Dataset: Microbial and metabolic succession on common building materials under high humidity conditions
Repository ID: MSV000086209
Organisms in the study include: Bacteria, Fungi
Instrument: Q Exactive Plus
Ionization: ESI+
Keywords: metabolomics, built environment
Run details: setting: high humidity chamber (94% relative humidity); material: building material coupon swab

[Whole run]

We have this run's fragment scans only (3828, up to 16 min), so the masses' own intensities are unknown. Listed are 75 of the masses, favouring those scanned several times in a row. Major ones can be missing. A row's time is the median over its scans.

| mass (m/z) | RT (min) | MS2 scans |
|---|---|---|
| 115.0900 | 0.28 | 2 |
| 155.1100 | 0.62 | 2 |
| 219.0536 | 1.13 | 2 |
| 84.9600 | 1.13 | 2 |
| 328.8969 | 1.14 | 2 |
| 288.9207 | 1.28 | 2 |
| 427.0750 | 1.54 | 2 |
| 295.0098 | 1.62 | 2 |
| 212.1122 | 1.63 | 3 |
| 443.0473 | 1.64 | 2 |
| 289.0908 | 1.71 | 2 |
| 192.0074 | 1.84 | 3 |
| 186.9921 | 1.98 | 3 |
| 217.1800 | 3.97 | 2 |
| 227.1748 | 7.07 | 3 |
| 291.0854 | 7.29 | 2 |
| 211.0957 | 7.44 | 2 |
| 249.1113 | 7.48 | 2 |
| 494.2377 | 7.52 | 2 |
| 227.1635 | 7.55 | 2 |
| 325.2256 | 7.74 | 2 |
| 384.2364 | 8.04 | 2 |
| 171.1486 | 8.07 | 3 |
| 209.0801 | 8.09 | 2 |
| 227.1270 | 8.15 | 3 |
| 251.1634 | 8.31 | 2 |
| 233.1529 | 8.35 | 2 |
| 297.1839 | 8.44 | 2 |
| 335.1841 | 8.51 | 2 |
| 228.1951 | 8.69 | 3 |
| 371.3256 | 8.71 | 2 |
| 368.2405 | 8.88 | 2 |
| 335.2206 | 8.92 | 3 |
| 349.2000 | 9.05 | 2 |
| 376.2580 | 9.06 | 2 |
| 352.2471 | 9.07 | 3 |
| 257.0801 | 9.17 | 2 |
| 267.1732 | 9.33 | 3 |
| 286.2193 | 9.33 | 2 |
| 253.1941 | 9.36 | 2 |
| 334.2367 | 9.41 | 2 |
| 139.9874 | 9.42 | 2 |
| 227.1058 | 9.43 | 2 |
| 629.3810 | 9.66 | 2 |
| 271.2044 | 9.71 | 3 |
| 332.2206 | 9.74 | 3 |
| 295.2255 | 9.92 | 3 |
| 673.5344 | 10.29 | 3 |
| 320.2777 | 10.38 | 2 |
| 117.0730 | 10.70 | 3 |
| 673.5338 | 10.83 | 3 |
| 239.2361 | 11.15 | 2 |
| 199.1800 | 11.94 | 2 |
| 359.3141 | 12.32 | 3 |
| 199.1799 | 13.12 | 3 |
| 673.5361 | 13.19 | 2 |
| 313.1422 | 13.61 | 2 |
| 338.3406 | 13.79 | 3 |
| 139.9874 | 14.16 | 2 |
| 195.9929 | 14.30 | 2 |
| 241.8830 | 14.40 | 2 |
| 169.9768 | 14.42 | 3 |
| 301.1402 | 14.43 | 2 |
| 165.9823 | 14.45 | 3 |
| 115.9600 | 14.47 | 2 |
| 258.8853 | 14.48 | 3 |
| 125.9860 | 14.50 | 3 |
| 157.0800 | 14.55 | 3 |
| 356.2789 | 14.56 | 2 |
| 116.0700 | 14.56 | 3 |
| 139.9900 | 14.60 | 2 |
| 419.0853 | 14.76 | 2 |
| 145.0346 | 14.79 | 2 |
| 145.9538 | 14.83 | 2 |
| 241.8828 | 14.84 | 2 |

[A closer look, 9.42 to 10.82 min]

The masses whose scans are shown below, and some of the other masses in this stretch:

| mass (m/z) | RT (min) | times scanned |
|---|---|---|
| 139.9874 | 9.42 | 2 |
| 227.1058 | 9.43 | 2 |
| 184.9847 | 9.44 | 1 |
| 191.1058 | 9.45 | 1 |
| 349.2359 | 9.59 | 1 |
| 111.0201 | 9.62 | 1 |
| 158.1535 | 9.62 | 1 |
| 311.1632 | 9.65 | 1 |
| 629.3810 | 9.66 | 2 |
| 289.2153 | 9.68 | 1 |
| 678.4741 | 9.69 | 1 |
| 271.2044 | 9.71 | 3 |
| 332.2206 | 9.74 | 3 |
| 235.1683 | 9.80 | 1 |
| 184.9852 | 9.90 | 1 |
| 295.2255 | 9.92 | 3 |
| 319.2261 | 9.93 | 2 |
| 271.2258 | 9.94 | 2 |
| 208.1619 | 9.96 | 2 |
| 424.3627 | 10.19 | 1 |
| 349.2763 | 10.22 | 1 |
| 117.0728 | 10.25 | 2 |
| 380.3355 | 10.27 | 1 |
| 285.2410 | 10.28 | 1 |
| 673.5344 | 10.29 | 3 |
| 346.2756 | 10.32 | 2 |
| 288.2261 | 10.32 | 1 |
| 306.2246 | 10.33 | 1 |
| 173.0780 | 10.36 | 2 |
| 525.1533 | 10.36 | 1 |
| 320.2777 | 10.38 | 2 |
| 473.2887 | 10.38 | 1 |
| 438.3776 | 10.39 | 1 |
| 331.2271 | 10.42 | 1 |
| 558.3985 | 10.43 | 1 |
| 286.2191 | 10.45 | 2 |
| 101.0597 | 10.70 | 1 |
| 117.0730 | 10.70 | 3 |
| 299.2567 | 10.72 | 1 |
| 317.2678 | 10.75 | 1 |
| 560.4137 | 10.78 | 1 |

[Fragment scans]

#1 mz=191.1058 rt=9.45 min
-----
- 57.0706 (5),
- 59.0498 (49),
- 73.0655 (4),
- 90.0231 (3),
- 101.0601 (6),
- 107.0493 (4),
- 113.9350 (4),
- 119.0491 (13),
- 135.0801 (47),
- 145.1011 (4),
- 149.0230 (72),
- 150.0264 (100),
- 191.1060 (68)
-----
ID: Ion formula probably C12H15O2+. May be an in-source fragment.

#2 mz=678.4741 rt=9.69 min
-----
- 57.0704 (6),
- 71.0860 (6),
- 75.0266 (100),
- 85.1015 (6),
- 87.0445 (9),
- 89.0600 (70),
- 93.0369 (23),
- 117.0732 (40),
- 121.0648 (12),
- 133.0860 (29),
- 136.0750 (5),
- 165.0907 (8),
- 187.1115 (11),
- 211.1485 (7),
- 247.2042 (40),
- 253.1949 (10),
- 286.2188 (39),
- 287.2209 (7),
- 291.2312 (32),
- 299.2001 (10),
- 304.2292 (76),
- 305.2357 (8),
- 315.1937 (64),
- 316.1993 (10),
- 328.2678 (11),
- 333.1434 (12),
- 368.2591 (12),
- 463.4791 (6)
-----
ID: The ion is C35H68NO11+. Likely class: Phenol ethers.
Fragment ions:
m/z 57.0704 C4H9+
m/z 71.0860 C5H11+
m/z 85.1015 C6H13+
m/z 87.0445 C4H7O2+
m/z 89.0600 C4H9O2+
m/z 121.0648 C8H9O+
m/z 133.0860 C6H13O3+
m/z 165.0907 C10H13O2+
m/z 187.1115 C13H15O+
m/z 211.1485 C16H19+
m/z 247.2042 C17H27O+
m/z 253.1949 C19H25+
m/z 291.2312 C19H31O2+
m/z 299.2001 C20H27O2+
m/z 315.1937 C20H27O3+
m/z 333.1434 C14H23NO8+•
m/z 368.2591 C24H34NO2+

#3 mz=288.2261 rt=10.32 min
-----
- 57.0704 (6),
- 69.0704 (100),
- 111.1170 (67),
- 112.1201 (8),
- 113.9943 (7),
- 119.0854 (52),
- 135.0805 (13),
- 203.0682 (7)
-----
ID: Ranked ion formulas (unconfirmed): C14H30N3O3+, score 0.32. Low-mass fragments fit 69.0704 C5H9+, 57.0704 C4H9+.

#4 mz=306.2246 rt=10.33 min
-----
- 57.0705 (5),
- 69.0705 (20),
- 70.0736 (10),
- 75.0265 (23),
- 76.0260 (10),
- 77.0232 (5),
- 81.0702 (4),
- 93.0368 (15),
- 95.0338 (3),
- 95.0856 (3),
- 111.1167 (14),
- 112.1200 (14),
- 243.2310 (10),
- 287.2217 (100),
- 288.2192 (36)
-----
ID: Low-mass fragments fit 111.1167 C8H15+, 77.0232 C2H5O3+, 69.0705 C5H9+.

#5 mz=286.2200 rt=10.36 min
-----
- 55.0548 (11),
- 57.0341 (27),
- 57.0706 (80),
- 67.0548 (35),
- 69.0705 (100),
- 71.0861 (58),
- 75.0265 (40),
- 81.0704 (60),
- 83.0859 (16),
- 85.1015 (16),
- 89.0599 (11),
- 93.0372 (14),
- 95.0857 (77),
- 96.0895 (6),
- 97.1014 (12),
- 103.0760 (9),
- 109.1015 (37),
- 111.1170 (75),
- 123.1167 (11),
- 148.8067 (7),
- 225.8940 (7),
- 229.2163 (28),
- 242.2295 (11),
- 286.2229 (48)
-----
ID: Ranked ion formulas (unconfirmed): C16H32NOS+, score 0.68. The first would be C16H31NOS as [M+H]+. Assuming C16H32NOS+: peaks explained: 123.1167 C9H15+, 111.1170 C8H15+, 109.1015 C8H13+, 97.1014 C7H13+, 95.0857 C7H11+, 93.0372 C3H9OS+, 85.1015 C6H13+, 83.0859 C6H11+, 81.0704 C6H9+, 75.0265 C3H7S+, 71.0861 C5H11+, 69.0705 C5H9+, 67.0548 C5H7+, 57.0706 C4H9+, 57.0341 C3H5O+, 55.0548 C4H7+.

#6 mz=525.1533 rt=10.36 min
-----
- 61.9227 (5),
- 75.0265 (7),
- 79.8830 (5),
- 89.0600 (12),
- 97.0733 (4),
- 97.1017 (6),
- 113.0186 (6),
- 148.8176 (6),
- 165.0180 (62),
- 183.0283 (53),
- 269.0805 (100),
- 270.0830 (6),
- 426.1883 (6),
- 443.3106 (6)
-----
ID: Ion C31H25O8+, likely [M+H]+ of C31H24O8; structure open.
Possible structures for C31H24O8 [M+H]+ (probability):
O=C(C=Cc1ccccc1)c1c(O)cc(O)c(Cc2c(O)cc(O)c(C(=O)C=Cc3ccccc3)c2O)c1O 0.48
O=C1CC(c2ccccc2)Oc2c(Cc3c(O)cc(O)c4c3OC(c3ccccc3)CC4=O)c(O)cc(O)c21 (in silico) 0.03
O=C1CC(c2ccccc2)Oc2cc(O)c(Cc3c(O)cc(O)c4c3OC(c3ccccc3)CC4=O)c(O)c21 (in silico) 0.03
none of these 0.46
Fragment ions:
m/z 97.1017 C7H13+
m/z 165.0180 C8H5O4+
m/z 183.0283 C8H7O5+
m/z 269.0805 C16H13O4+

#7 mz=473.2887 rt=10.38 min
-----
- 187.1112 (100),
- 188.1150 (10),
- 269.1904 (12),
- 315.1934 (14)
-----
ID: Ion formula probably C28H41O6+. A better scan would help confirm this.
Fragment ions:
m/z 187.1112 C13H15O+
m/z 269.1904 C19H25O+
m/z 315.1934 C20H27O3+

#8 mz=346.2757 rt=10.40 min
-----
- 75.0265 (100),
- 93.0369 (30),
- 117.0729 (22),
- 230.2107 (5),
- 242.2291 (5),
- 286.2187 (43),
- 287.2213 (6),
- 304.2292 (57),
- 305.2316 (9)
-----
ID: Ranked ion formulas (unconfirmed): C19H40NO2S+, score 0.11. Precursor loses C3H6 to 304.2292.

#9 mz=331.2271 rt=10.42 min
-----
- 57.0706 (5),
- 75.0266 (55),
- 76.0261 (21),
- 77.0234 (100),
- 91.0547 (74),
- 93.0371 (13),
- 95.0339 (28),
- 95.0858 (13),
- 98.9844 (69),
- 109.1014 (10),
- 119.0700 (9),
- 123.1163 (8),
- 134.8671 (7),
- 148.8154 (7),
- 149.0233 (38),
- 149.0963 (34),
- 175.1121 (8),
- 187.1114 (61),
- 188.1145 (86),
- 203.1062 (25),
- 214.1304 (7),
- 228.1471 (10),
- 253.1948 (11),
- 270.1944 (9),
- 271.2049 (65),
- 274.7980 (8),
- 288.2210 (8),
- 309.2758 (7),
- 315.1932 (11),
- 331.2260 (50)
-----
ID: Ion C21H31O3+, likely [M+H]+ of C21H30O3; structure open. A better scan would help confirm this.
Fragment ions:
m/z 57.0706 C4H9+
m/z 77.0234 C2H5O3+
m/z 91.0547 C7H7+
m/z 95.0858 C7H11+
m/z 109.1014 C8H13+
m/z 119.0700 C5H11O3+
m/z 123.1163 C9H15+
m/z 149.0233 C8H5O3+
m/z 149.0963 C10H13O+
m/z 175.1121 C12H15O+
m/z 187.1114 C13H15O+
m/z 203.1062 C13H15O2+
m/z 253.1948 C19H25+ loss of C2H6O3
m/z 271.2049 C19H27O+ loss of C2H4O2
m/z 315.1932 C20H27O3+ loss of CH4
m/z 331.2260 C21H31O3+ (precursor)

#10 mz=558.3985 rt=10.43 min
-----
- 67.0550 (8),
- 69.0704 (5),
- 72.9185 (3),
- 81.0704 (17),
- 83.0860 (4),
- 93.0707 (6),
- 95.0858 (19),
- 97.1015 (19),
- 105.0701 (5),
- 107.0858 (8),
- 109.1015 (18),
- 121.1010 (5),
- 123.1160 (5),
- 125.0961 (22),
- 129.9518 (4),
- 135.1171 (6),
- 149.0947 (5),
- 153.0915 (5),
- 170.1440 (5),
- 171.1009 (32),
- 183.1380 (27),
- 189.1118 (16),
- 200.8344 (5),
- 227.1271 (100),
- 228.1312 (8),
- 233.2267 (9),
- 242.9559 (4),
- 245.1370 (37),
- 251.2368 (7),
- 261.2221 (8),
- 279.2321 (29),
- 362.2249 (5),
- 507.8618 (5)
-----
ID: Ion C30H56NO8+, likely [M+NH4]+ of C30H52O8; structure open.
Fragment ions:
m/z 67.0550 C5H7+
m/z 69.0704 C5H9+
m/z 81.0704 C6H9+
m/z 83.0860 C6H11+
m/z 93.0707 C7H9+
m/z 95.0858 C7H11+
m/z 97.1015 C7H13+
m/z 105.0701 C8H9+
m/z 107.0858 C8H11+
m/z 109.1015 C8H13+
m/z 121.1010 C9H13+
m/z 123.1160 C9H15+
m/z 125.0961 C8H13O+
m/z 135.1171 C10H15+
m/z 153.0915 C9H13O2+
m/z 171.1009 C9H15O3+
m/z 183.1380 C11H19O2+
m/z 189.1118 C9H17O4+
m/z 227.1271 C12H19O4+
m/z 233.2267 C17H29+
m/z 245.1370 C12H21O5+
m/z 251.2368 C17H31O+
m/z 261.2221 C18H29O+
m/z 279.2321 C18H31O2+

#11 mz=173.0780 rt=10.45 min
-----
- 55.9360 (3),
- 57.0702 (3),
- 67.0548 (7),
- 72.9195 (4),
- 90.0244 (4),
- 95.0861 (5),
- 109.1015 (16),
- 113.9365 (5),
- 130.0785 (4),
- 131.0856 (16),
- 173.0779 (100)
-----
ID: Ion formula probably C6H14NaO4+. Another ion of the same compound would help confirm this.

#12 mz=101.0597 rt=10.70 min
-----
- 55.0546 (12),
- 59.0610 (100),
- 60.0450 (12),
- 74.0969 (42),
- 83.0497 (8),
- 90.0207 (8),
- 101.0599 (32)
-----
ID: The ion is C5H9O2+. A better scan would help confirm this. Much of the strong signal is not assigned to this ion.

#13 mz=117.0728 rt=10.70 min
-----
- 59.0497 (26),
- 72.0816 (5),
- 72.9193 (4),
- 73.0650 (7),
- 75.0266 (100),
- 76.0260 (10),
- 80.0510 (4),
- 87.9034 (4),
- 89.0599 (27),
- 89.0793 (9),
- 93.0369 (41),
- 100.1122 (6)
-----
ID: Precursor loses C3H6 to 75.0266.

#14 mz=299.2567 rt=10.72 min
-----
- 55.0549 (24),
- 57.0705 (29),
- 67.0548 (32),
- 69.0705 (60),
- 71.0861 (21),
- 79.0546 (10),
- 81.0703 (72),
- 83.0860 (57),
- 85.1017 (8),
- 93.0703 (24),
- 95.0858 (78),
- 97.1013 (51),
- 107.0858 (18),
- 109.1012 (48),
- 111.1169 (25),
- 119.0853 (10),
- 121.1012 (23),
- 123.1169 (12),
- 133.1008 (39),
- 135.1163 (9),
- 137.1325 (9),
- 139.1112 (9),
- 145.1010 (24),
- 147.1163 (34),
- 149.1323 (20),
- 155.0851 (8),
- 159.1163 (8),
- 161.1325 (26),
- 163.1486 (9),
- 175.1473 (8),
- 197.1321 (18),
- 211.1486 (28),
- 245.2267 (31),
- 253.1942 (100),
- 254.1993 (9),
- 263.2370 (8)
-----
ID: The ion is C18H35O3+.
Possible structures for C18H34O3 [M+H]+ (probability):
FA 18:1+1O, CCCCCCCCC1OC1CCCCCCCC(=O)O 0.11
10-Oxooctadecanoic acid, CCCCCCCCC(=O)CCCCCCCCC(=O)O 0.04
none of these 0.85
Fragment ions:
m/z 55.0549 C4H7+
m/z 57.0705 C4H9+
m/z 67.0548 C5H7+
m/z 69.0705 C5H9+
m/z 71.0861 C5H11+
m/z 79.0546 C6H7+
m/z 81.0703 C6H9+
m/z 83.0860 C6H11+
m/z 85.1017 C6H13+
m/z 93.0703 C7H9+
m/z 95.0858 C7H11+
m/z 97.1013 C7H13+
m/z 107.0858 C8H11+
m/z 109.1012 C8H13+
m/z 111.1169 C8H15+
m/z 119.0853 C9H11+
m/z 121.1012 C9H13+
m/z 123.1169 C9H15+
m/z 133.1008 C10H13+
m/z 135.1163 C10H15+
m/z 137.1325 C10H17+
m/z 139.1112 C9H15O+
m/z 145.1010 C11H13+
m/z 147.1163 C11H15+
m/z 149.1323 C11H17+
m/z 159.1163 C12H15+
m/z 161.1325 C12H17+
m/z 163.1486 C12H19+
m/z 245.2267 C18H29+ loss of 3 H2O
m/z 263.2370 C18H31O+ loss of 2 H2O

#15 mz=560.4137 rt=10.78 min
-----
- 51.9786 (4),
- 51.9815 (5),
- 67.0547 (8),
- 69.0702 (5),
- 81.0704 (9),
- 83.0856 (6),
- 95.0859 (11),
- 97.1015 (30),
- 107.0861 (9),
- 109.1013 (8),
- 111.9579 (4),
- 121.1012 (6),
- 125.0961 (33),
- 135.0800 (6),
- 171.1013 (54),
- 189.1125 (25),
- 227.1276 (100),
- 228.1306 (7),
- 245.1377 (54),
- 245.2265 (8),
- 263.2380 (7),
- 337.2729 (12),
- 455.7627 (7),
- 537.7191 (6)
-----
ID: Ion formula probably C30H58NO8+.
Fragment ions:
m/z 67.0547 C5H7+
m/z 69.0702 C5H9+
m/z 81.0704 C6H9+
m/z 83.0856 C6H11+
m/z 95.0859 C7H11+
m/z 97.1015 C7H13+
m/z 107.0861 C8H11+
m/z 109.1013 C8H13+
m/z 121.1012 C9H13+
m/z 125.0961 C8H13O+
m/z 135.0800 C9H11O+
m/z 171.1013 C9H15O3+
m/z 189.1125 C9H17O4+
m/z 227.1276 C12H19O4+
m/z 245.1377 C12H21O5+
m/z 245.2265 C18H29+
m/z 263.2380 C18H31O+
m/z 337.2729 C21H37O3+

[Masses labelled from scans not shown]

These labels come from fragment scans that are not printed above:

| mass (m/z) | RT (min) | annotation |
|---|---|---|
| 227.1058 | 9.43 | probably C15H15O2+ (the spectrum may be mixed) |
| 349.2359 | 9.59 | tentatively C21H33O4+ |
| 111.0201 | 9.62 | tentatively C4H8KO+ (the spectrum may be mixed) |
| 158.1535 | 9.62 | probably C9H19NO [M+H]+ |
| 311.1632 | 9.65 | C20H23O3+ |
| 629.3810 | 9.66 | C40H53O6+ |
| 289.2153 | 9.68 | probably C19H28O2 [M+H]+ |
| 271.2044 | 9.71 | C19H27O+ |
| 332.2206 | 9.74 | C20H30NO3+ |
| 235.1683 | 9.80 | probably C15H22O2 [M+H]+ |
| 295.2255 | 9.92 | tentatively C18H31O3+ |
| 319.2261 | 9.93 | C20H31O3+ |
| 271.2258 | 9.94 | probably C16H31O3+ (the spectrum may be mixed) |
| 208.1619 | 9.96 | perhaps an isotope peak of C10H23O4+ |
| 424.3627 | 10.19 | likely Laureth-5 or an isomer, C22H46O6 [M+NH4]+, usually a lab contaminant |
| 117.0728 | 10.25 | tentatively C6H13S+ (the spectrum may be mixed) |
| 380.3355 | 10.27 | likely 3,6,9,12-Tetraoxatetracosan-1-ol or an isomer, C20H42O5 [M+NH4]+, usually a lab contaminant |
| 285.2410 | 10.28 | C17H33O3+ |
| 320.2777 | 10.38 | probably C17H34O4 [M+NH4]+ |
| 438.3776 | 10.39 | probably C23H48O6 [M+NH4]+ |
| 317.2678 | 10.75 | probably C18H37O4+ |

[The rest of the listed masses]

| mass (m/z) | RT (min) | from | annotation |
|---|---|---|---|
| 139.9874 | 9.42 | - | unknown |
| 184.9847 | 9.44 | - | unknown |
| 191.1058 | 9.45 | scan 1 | tentatively C12H15O2+ |
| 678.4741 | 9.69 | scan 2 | C35H68NO11+ |
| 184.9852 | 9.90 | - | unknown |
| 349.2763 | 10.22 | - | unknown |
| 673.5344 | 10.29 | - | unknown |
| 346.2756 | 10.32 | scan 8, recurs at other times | unknown (perhaps background, or a peak's tail) |
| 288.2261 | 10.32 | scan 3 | unknown |
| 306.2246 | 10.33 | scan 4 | unknown |
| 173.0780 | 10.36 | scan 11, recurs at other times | tentatively C6H14NaO4+ (perhaps background, or a peak's tail) |
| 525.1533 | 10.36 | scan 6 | probably C31H24O8 [M+H]+ |
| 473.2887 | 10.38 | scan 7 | tentatively C28H41O6+ |
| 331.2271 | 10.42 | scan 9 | probably C21H30O3 [M+H]+ |
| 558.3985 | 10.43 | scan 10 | probably C30H52O8 [M+NH4]+ |
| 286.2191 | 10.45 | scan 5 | unknown |
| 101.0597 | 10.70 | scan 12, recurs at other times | probably C5H9O2+ (the spectrum may be mixed) (perhaps background, or a peak's tail) |
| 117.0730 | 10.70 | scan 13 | unknown |
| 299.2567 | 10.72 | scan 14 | C18H35O3+ |
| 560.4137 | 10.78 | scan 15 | tentatively C30H58NO8+ |